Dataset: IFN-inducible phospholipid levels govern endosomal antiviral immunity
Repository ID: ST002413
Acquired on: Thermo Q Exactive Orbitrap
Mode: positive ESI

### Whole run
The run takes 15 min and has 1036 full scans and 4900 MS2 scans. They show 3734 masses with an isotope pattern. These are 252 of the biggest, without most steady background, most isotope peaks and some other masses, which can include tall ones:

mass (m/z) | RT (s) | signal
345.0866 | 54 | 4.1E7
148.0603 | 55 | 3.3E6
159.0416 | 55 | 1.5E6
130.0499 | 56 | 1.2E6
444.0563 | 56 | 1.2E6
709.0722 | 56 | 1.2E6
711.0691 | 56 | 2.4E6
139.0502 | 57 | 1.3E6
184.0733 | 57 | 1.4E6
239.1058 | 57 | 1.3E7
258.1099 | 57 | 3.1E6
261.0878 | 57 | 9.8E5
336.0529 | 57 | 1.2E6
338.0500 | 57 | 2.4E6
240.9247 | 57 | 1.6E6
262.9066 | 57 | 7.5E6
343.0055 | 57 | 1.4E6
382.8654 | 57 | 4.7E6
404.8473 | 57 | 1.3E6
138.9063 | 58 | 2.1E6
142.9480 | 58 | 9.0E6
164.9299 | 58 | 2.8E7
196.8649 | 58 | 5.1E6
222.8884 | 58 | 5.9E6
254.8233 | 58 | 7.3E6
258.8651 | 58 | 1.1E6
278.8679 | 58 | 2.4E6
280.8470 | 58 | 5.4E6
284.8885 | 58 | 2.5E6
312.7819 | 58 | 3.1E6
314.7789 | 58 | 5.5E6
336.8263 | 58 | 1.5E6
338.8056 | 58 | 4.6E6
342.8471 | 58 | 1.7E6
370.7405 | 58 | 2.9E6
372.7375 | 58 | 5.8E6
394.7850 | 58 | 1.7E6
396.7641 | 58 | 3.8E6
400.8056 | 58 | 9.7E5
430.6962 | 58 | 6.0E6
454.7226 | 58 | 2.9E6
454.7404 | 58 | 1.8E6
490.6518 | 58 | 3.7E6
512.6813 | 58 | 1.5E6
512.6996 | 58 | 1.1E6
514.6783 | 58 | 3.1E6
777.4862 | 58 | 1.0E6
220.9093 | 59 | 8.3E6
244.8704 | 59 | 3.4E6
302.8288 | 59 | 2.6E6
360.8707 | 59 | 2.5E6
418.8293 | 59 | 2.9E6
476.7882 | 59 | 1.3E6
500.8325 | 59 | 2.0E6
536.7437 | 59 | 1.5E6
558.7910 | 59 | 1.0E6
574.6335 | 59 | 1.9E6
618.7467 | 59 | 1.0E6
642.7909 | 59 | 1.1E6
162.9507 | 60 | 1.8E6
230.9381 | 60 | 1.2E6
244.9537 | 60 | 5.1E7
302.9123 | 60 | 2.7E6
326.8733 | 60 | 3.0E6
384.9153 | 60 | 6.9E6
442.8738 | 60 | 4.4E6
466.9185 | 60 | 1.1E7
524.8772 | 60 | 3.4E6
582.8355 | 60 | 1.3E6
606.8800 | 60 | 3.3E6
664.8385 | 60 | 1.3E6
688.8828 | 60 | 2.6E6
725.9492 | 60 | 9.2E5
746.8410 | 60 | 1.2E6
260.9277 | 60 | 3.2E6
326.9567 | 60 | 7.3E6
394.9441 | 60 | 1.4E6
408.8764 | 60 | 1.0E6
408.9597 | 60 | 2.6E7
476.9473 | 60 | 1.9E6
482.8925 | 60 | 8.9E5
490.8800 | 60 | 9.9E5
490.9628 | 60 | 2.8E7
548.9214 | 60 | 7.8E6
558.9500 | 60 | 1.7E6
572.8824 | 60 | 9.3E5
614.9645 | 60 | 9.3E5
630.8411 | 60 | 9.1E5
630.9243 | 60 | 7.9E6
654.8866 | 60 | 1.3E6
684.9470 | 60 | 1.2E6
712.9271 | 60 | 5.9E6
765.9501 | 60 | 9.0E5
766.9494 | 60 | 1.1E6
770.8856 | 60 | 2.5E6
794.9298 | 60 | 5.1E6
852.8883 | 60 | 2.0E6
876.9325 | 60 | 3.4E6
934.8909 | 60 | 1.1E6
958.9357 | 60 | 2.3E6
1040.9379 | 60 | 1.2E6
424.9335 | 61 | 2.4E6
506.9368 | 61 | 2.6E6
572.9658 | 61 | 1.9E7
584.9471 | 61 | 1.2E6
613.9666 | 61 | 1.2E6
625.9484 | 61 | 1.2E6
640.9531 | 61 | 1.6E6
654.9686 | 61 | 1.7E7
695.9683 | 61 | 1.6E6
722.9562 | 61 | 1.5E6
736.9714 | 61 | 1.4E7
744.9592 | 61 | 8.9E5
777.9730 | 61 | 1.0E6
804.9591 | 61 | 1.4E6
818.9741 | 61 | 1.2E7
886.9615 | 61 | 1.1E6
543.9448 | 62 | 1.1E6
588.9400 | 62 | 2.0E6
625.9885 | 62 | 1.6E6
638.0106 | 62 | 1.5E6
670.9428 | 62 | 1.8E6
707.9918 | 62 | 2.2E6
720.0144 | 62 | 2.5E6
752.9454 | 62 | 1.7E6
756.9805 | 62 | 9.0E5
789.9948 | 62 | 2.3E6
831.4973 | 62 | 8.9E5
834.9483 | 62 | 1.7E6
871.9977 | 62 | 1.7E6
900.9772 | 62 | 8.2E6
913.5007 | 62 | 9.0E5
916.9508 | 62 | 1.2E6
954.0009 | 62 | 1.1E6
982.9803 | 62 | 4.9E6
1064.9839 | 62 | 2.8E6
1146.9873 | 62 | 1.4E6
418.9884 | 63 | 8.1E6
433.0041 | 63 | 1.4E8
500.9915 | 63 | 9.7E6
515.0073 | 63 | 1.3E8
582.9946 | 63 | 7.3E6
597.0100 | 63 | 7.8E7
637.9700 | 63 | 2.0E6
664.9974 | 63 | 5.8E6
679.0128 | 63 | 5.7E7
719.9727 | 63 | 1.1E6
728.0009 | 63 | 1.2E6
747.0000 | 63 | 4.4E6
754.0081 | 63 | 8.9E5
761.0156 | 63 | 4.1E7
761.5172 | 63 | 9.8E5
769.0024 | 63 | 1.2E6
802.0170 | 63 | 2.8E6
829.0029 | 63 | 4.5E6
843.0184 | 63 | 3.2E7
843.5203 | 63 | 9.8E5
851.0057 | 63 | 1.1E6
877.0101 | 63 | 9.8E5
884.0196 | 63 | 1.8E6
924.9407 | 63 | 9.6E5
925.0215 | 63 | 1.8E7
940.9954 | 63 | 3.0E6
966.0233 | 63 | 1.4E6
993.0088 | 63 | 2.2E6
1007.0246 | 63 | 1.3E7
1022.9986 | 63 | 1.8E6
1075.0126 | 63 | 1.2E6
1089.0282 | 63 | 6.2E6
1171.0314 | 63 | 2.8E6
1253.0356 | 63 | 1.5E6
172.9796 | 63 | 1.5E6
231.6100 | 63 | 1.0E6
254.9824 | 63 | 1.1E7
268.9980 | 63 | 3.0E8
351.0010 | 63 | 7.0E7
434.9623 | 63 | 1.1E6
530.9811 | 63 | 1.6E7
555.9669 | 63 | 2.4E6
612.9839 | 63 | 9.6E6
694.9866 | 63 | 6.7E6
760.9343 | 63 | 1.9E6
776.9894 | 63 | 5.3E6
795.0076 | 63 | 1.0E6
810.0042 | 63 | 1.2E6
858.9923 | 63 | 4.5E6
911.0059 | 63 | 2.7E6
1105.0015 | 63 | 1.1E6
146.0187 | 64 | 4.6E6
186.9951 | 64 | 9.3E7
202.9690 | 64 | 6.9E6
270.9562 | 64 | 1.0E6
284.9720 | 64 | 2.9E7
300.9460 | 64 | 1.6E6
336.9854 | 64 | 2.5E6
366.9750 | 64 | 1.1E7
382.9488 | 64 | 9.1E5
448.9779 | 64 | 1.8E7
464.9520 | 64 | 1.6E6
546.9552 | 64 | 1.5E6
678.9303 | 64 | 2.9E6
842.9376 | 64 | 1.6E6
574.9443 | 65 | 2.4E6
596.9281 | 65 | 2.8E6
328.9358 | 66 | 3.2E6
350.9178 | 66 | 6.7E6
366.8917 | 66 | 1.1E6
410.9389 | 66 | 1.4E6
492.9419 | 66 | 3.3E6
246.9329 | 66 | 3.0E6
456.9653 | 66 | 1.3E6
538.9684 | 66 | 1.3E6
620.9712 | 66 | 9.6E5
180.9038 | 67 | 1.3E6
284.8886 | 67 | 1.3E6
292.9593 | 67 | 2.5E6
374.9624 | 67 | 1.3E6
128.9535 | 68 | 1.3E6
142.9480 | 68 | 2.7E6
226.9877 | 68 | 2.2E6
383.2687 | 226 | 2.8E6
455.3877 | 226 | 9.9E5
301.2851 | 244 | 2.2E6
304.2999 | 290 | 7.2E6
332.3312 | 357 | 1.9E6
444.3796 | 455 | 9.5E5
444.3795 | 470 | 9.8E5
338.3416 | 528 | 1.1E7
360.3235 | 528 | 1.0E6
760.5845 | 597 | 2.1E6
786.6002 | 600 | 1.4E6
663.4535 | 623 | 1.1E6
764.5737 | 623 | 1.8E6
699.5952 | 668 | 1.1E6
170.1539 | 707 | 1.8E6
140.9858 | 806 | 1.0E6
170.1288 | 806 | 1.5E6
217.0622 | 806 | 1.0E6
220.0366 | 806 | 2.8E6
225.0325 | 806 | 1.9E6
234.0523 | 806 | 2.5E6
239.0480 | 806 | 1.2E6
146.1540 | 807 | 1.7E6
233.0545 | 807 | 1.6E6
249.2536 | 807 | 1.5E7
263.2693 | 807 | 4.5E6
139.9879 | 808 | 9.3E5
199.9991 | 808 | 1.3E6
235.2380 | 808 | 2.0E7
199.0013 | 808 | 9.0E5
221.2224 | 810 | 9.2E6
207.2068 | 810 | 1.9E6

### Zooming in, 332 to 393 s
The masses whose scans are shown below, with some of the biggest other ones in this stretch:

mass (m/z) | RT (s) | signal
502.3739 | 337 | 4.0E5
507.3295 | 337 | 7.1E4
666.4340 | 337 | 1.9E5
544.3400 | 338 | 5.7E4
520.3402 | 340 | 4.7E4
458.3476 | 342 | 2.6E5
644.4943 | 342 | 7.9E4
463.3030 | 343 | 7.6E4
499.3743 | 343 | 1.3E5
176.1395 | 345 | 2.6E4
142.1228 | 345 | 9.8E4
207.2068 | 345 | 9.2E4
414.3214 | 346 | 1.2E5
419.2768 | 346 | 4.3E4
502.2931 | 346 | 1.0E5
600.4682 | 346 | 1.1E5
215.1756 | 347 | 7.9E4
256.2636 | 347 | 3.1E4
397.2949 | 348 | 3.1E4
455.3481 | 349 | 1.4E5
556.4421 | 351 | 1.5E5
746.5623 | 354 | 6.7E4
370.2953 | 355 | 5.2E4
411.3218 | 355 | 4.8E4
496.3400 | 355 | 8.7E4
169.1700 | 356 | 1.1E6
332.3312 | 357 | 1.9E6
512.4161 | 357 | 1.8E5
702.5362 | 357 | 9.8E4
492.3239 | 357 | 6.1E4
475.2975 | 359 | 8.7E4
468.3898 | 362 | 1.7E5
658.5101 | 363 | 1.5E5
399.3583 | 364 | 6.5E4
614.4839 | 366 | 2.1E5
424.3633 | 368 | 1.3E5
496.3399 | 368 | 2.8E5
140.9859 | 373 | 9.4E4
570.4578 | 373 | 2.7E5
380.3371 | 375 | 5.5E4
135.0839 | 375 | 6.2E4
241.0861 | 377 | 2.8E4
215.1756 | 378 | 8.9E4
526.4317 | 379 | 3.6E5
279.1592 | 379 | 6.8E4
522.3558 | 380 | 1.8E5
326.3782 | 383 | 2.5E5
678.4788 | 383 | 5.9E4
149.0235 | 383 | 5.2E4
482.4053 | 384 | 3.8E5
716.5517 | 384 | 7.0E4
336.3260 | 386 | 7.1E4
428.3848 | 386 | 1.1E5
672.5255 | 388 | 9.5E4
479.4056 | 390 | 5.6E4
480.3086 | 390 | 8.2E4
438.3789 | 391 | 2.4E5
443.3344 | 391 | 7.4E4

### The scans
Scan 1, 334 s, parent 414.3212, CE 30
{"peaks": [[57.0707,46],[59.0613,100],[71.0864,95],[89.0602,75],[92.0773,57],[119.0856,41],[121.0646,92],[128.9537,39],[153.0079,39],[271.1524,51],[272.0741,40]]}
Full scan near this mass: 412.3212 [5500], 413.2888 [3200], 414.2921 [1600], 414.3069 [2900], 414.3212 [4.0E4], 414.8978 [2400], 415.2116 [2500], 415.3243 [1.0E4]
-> Tentative composition C23H44NO5+. This scan alone may not settle the call. Confidence 0.79.
Candidates for C23H40O5 [M+NH4]+, with the chance of each: nonoxynol 4, CCCCCCCCCc1ccc(OCCOCCOCCOCCO)cc1 10%; 2-[2-[2-[2-(2-nonylphenoxy)ethoxy]ethoxy]ethoxy]ethanol, CCCCCCCCCc1ccccc1OCCOCCOCCOCCO 3%; something else 87%
Fragment ions: 57.0707: C4H9+; 71.0864: C5H11+; 119.0856: C9H11+; 121.0646: C8H9O+

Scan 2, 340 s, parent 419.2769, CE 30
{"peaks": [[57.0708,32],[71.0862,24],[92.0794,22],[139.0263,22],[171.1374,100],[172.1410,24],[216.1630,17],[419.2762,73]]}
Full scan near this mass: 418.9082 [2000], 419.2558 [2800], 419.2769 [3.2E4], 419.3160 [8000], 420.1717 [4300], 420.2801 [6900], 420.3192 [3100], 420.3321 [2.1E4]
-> Tentative composition C23H40NaO5+. Another ion of the same compound would help confirm this.

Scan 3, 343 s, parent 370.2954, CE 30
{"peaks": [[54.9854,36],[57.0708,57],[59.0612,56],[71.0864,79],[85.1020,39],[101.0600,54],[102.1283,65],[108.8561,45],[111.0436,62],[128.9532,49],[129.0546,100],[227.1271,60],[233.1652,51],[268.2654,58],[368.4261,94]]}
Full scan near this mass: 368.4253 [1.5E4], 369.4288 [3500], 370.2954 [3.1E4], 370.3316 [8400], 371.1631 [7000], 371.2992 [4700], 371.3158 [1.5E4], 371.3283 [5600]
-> Tentative composition C21H40NO4+. This scan alone may not settle the call. Confidence 0.79.
Fragment ions: 57.0708: C4H9+; 71.0864: C5H11+; 85.1020: C6H13+; 101.0600: C5H9O2+; 102.1283: C6H16N+; 111.0436: C6H7O2+; 129.0546: C6H9O3+; 268.2654: C17H34NO+ (C4H6O3 lost)

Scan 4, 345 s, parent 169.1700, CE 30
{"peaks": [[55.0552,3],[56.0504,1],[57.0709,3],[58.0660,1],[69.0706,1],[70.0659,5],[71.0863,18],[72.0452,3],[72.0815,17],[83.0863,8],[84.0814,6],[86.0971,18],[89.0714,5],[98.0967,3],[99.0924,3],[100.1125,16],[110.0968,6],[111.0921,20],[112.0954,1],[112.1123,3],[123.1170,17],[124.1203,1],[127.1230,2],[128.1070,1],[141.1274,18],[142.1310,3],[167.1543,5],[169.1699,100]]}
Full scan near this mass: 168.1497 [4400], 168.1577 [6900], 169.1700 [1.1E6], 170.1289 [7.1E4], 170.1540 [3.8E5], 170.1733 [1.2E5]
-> Tentative composition C10H21N2+. Confidence 0.56.
Fragment ions: 55.0552: C4H7+ (C6H14N2 lost); 56.0504: C3H6N+ (C7H15N lost); 57.0709: C4H9+ (C6H12N2 lost); 58.0660: C3H8N+ (C7H13N lost); 69.0706: C5H9+ (C5H12N2 lost); 70.0659: C4H8N+ (C6H13N lost); 71.0863: C5H11+ (C5H10N2 lost); 72.0815: C4H10N+ (C6H11N lost); 83.0863: C6H11+ (C4H10N2 lost); 84.0814: C5H10N+ (C5H11N lost); 86.0971: C5H12N+ (C5H9N lost); 98.0967: C6H12N+ (C4H9N lost); 99.0924: C5H11N2+ (C5H10 lost); 100.1125: C6H14N+ (C4H7N lost); 110.0968: C7H12N+ (C3H9N lost); 111.0921: C6H11N2+ (C4H10 lost); 112.1123: C7H14N+ (C3H7N lost); 123.1170: C9H15+ (CH6N2 lost); 127.1230: C7H15N2+ (C3H6 lost); 169.1699: C10H21N2+ precursor

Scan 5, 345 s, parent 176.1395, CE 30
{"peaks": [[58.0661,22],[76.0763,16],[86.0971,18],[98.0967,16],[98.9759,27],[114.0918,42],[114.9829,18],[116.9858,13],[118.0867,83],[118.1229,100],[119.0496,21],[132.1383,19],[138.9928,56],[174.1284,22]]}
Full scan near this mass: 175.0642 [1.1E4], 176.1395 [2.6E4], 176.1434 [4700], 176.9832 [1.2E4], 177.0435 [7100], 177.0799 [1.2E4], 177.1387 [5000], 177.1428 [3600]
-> By mass alone: 118.1229 C6H16NO+, 118.0867 C5H12NO2+, 114.0918 C6H12NO+, 98.0967 C6H12N+, 86.0971 C5H12N+, 76.0763 C3H10NO+.

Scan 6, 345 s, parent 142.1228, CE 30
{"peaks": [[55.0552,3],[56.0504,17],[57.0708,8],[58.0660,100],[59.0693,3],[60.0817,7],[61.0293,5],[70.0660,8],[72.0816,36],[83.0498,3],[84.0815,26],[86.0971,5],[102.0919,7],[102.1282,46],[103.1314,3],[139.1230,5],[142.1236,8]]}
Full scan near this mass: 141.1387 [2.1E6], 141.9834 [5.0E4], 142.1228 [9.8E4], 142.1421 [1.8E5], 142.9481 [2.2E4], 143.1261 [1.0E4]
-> Ion C8H16NO+, likely [M+H]+ of C8H15NO; structure open. Confidence 0.80. The spectrum may be mixed.
Fragment ions: 56.0504: C3H6N+ (C5H10O lost); 57.0708: C4H9+ (C4H7NO lost); 58.0660: C3H8N+ (C5H8O lost); 60.0817: C3H10N+ (C5H6O lost); 70.0660: C4H8N+ (C4H8O lost); 72.0816: C4H10N+ (C4H6O lost); 84.0815: C5H10N+ (C3H6O lost); 86.0971: C5H12N+ (C3H4O lost); 102.0919: C5H12NO+ (C3H4 lost); 142.1236: C8H16NO+ precursor

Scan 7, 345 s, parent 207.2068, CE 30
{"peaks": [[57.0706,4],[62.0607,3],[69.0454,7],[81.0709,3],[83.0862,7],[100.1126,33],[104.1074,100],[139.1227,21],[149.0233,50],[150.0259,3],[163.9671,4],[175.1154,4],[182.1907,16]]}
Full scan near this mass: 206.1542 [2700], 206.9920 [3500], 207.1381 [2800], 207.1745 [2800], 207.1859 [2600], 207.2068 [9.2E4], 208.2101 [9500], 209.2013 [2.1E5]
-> The ion at 104.1074 would be the monomer if this is a proton-bound dimer. By mass alone: 104.1074 C5H14NO+.

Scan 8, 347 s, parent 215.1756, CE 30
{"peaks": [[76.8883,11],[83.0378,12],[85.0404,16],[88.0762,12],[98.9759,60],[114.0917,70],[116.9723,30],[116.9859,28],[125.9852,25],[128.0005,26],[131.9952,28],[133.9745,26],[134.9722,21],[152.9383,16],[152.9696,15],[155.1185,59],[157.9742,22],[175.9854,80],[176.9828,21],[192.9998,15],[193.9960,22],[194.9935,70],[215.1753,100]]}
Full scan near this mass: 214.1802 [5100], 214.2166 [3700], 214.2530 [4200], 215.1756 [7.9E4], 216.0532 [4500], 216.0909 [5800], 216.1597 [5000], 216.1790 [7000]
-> Tentative composition C11H23N2O2+. This spectrum alone may not be enough to confirm it. Much of the strong signal is not assigned to this ion.

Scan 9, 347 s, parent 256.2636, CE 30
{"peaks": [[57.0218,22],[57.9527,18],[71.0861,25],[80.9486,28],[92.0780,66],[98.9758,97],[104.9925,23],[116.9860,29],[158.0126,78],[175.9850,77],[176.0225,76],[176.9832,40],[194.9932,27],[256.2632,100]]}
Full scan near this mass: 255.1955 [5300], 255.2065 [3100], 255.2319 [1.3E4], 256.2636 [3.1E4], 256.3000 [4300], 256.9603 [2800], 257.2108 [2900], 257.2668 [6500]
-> Tentative composition C16H34NO+. Another ion of the same compound would help confirm this. Much of the strong signal is not assigned to this ion.

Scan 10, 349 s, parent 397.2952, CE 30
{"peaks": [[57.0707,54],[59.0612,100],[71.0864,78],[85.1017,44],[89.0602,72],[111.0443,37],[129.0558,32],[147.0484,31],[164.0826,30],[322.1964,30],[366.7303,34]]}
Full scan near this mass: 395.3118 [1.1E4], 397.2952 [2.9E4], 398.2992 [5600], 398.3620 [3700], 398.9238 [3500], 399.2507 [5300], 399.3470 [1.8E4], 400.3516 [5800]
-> Appears at about the same time as scan 2, and the two masses fit one molecule, C23H40O5, as [M+Na]+ there and [M+H]+ here. So this ion is probably C23H41O5+.
Fragment ions: 57.0707: C4H9+; 71.0864: C5H11+; 85.1017: C6H13+; 111.0443: C6H7O2+; 129.0558: C6H9O3+

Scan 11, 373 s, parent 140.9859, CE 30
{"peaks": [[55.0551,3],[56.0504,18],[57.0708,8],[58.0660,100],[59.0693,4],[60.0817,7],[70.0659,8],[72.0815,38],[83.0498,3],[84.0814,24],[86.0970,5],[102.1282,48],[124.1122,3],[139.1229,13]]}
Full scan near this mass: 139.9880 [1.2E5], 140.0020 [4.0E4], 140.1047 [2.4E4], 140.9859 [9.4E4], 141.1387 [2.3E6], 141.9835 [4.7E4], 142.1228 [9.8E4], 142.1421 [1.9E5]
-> Not annotated. The spectrum may be mixed.

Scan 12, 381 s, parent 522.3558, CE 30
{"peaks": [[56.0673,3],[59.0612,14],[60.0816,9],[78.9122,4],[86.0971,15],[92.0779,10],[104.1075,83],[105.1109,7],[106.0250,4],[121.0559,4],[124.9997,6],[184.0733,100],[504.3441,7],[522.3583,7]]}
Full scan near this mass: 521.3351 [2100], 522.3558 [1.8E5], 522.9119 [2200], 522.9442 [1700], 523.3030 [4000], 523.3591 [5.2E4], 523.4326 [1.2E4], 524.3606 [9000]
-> [M+H]+ of LPC 18:1, C26H52NO7P (rule-based lipid annotation). Double-bond position and branching are not determined.
Fragment ions: 60.0816: C3H10N+; 86.0971: C5H12N+; 104.1075: C5H14NO+; 124.9997: C2H6O4P+; 184.0733: C5H15NO4P+; 522.3583: C26H53NO7P+ precursor

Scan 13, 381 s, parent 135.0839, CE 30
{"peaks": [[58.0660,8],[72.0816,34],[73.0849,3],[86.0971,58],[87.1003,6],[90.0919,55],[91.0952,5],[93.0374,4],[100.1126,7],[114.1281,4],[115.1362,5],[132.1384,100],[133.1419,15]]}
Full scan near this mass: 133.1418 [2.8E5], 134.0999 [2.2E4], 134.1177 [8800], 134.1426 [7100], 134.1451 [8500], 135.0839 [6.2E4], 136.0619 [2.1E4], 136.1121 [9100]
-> By mass alone: 72.0816 C4H10N+.

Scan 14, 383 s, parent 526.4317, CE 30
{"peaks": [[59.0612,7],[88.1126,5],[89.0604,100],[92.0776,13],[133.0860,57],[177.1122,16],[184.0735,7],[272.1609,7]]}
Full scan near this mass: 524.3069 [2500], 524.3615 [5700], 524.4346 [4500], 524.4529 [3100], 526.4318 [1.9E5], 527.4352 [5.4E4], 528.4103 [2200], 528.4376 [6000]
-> Ion C27H60NO8+, likely [M+NH4]+ of C27H56O8; structure open. Confidence 0.94. Likely class: Organooxygen compounds.
Candidates for C27H56O8 [M+NH4]+, with the chance of each: CCCCCCCCCCCCCOCCOCCOCCOCCOCCOCCOCCO 19%; CCCCCCCCCCCC(C)OCCOCCOCCOCCOCCOCCOCCO (in silico) 10%; something else 71%

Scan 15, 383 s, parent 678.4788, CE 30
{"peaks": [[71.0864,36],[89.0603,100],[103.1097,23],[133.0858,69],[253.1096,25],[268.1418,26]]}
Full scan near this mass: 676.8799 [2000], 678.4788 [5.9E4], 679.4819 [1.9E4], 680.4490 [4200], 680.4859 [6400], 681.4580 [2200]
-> [M+NH4]+ of C35H64O11; a weak lead is CCCCCCCCCc1ccc(OCCOCCOCCOCCOCCOCCOCCOCCOCCOCCO)cc1 or something close to it. Confidence 0.51. Likely class: Phenol ethers.
Candidates for C35H64O11 [M+NH4]+, with the chance of each: CCCCCCCCCc1ccc(OCCOCCOCCOCCOCCOCCOCCOCCOCCOCCO)cc1 26%; CCCCCCCCCc1ccccc1OCCOCCOCCOCCOCCOCCOCCOCCOCCOCCO 3%; something else 71%
Fragment ions: 71.0864: C5H11+; 89.0603: C4H9O2+; 133.0858: C6H13O3+

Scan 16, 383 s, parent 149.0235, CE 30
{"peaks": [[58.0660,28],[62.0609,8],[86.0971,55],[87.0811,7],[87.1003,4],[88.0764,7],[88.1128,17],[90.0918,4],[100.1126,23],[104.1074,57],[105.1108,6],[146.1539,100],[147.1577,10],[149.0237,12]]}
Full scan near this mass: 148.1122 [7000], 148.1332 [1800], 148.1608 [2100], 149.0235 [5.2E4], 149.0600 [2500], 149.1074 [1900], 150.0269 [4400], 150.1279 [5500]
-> Not annotated.

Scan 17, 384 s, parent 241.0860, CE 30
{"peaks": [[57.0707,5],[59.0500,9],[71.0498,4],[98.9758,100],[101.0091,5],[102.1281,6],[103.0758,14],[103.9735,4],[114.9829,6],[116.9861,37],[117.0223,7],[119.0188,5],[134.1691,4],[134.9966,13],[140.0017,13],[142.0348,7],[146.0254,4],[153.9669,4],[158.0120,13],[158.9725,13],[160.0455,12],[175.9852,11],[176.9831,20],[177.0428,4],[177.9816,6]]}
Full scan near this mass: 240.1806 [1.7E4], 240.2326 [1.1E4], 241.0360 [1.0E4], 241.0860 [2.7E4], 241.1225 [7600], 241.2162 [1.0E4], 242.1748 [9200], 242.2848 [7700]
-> By mass alone: 103.0758 C5H11O2+, 102.1281 C6H16N+. The spectrum may be mixed.

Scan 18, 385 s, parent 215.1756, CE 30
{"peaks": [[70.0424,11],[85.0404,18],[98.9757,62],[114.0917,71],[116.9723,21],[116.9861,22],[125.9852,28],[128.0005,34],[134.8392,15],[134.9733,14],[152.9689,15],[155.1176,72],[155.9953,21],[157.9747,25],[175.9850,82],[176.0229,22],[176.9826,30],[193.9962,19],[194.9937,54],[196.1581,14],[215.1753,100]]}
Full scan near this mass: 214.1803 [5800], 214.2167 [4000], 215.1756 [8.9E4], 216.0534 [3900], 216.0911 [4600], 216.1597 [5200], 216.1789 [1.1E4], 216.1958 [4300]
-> Tentative composition C11H23N2O2+. This spectrum alone may not be enough to confirm it. Much of the strong signal is not assigned to this ion.

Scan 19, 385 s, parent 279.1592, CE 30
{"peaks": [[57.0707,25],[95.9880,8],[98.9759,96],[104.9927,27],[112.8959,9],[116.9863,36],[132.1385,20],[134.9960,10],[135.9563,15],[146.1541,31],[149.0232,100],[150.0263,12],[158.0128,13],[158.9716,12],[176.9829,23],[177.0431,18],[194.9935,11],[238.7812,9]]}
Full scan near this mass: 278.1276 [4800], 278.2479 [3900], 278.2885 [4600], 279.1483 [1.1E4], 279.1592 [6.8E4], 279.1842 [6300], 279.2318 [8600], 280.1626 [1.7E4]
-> [M+H]+ of C16H22O4; a weak lead is Dibutyl phthalate, CCCCOC(=O)c1ccccc1C(=O)OCCCC or something close to it. Much of the strong signal is not assigned to this ion.

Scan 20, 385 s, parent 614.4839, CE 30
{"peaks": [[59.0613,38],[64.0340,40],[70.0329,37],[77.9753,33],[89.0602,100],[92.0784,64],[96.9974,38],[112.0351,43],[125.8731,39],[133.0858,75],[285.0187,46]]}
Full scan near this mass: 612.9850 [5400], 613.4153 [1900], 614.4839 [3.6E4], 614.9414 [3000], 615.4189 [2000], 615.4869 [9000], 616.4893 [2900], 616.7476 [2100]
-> Ion C31H68NO10+, likely [M+NH4]+ of C31H64O10; structure open. Much of the strong signal is not assigned to this ion.

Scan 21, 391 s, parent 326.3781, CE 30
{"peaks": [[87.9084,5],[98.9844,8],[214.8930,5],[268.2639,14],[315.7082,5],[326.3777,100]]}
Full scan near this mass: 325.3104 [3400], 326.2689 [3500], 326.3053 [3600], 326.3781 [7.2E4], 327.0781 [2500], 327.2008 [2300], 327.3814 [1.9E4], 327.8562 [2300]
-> Tentative composition C22H48N+.

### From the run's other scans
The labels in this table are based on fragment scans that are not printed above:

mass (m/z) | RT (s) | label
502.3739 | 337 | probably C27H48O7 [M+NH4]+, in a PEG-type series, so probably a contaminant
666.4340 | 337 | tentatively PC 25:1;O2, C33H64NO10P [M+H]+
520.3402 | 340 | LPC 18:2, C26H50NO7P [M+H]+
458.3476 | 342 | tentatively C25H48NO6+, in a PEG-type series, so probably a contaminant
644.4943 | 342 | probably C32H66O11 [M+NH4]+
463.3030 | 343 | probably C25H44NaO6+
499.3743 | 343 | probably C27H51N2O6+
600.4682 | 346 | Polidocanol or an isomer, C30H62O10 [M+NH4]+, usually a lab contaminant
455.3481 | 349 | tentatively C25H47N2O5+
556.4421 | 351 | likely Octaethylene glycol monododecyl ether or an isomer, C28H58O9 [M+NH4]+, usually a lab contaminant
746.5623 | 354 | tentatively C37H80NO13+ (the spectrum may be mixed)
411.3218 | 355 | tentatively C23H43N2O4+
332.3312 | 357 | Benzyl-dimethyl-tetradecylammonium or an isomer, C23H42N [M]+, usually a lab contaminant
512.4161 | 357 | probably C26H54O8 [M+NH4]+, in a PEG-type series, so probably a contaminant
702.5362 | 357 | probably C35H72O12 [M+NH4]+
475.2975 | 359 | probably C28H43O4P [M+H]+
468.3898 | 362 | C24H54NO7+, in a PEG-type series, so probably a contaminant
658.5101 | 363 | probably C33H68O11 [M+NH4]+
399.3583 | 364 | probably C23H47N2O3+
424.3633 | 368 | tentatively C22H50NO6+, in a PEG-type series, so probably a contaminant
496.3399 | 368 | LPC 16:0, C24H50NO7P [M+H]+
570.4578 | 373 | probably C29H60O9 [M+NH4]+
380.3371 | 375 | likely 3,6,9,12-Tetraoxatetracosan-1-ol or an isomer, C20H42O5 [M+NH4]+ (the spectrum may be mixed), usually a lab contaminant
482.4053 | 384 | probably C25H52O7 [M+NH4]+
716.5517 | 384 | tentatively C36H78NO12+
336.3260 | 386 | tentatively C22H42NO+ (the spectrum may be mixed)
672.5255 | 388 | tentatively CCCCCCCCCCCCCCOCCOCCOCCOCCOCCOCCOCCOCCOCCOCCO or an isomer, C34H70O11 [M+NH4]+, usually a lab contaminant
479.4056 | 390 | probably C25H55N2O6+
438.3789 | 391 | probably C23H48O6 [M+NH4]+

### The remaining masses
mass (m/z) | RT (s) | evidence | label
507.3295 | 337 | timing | probably [M+Na]+ of the molecule that gives 502.3739 (C27H48O7), in a PEG-type series, so probably a contaminant
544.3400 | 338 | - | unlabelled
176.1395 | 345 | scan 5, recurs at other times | unlabelled (perhaps background, or a peak's tail)
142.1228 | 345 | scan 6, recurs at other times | probably C8H15NO [M+H]+ (the spectrum may be mixed) (perhaps background, or a peak's tail)
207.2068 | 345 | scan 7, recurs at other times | unlabelled (perhaps background, or a peak's tail)
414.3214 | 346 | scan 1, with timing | probably [M+NH4]+ of the molecule that gives 419.2768 (tentatively C23H40O5)
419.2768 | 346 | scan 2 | tentatively C23H40NaO5+, which with 397.2949 and 414.3214 fits [M+Na]+ of C23H40O5
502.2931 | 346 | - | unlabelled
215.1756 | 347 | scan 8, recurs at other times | tentatively C11H23N2O2+ (the spectrum may be mixed) (perhaps background, or a peak's tail)
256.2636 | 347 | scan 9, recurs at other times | tentatively C16H34NO+ (the spectrum may be mixed) (perhaps background, or a peak's tail)
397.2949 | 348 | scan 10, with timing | probably [M+H]+ of the molecule that gives 419.2768 (tentatively C23H40O5)
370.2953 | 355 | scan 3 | tentatively C21H40NO4+
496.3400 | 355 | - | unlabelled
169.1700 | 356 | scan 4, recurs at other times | tentatively C10H21N2+ (perhaps background, or a peak's tail)
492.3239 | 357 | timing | probably [M+NH4]+ of the molecule that gives 475.2975 (C28H43O4P)
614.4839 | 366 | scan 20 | probably C31H64O10 [M+NH4]+ (the spectrum may be mixed)
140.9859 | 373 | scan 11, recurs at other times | unlabelled (perhaps background, or a peak's tail)
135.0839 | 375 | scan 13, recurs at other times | unlabelled (perhaps background, or a peak's tail)
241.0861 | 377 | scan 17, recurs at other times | unlabelled (perhaps background, or a peak's tail)
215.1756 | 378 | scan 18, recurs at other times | tentatively C11H23N2O2+ (the spectrum may be mixed) (perhaps background, or a peak's tail)
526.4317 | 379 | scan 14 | probably C27H56O8 [M+NH4]+
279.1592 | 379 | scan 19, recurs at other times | tentatively Dibutyl phthalate or an isomer, C16H22O4 [M+H]+ (the spectrum may be mixed), usually a lab contaminant (perhaps background, or a peak's tail)
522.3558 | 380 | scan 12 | LPC 18:1, C26H52NO7P [M+H]+
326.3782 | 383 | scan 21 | tentatively C22H48N+
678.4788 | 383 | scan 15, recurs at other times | tentatively CCCCCCCCCc1ccc(OCCOCCOCCOCCOCCOCCOCCOCCOCCOCCO)cc1 or an isomer, C35H64O11 [M+NH4]+, usually a lab contaminant (perhaps background, or a peak's tail)
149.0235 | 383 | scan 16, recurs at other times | unlabelled (perhaps background, or a peak's tail)
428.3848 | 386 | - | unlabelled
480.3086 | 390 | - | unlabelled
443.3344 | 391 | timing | probably [M+Na]+ of the molecule that gives 438.3789 (C23H48O6)

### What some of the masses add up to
- At 337 s, 2 masses probably come from one molecule, C27H48O7, in a PEG-type series, so probably a contaminant: 502.3739 [M+NH4]+ and 507.3295 [M+Na]+.
- At 346 s, 3 masses probably come from one molecule, C23H40O5: 419.2768 [M+Na]+, 397.2949 [M+H]+ and 414.3214 [M+NH4]+.
- At 359 s, 2 masses probably come from one molecule, C28H43O4P: 475.2975 [M+H]+ and 492.3239 [M+NH4]+.
- At 391 s, 2 masses probably come from one molecule, C23H48O6: 438.3789 [M+NH4]+ and 443.3344 [M+Na]+.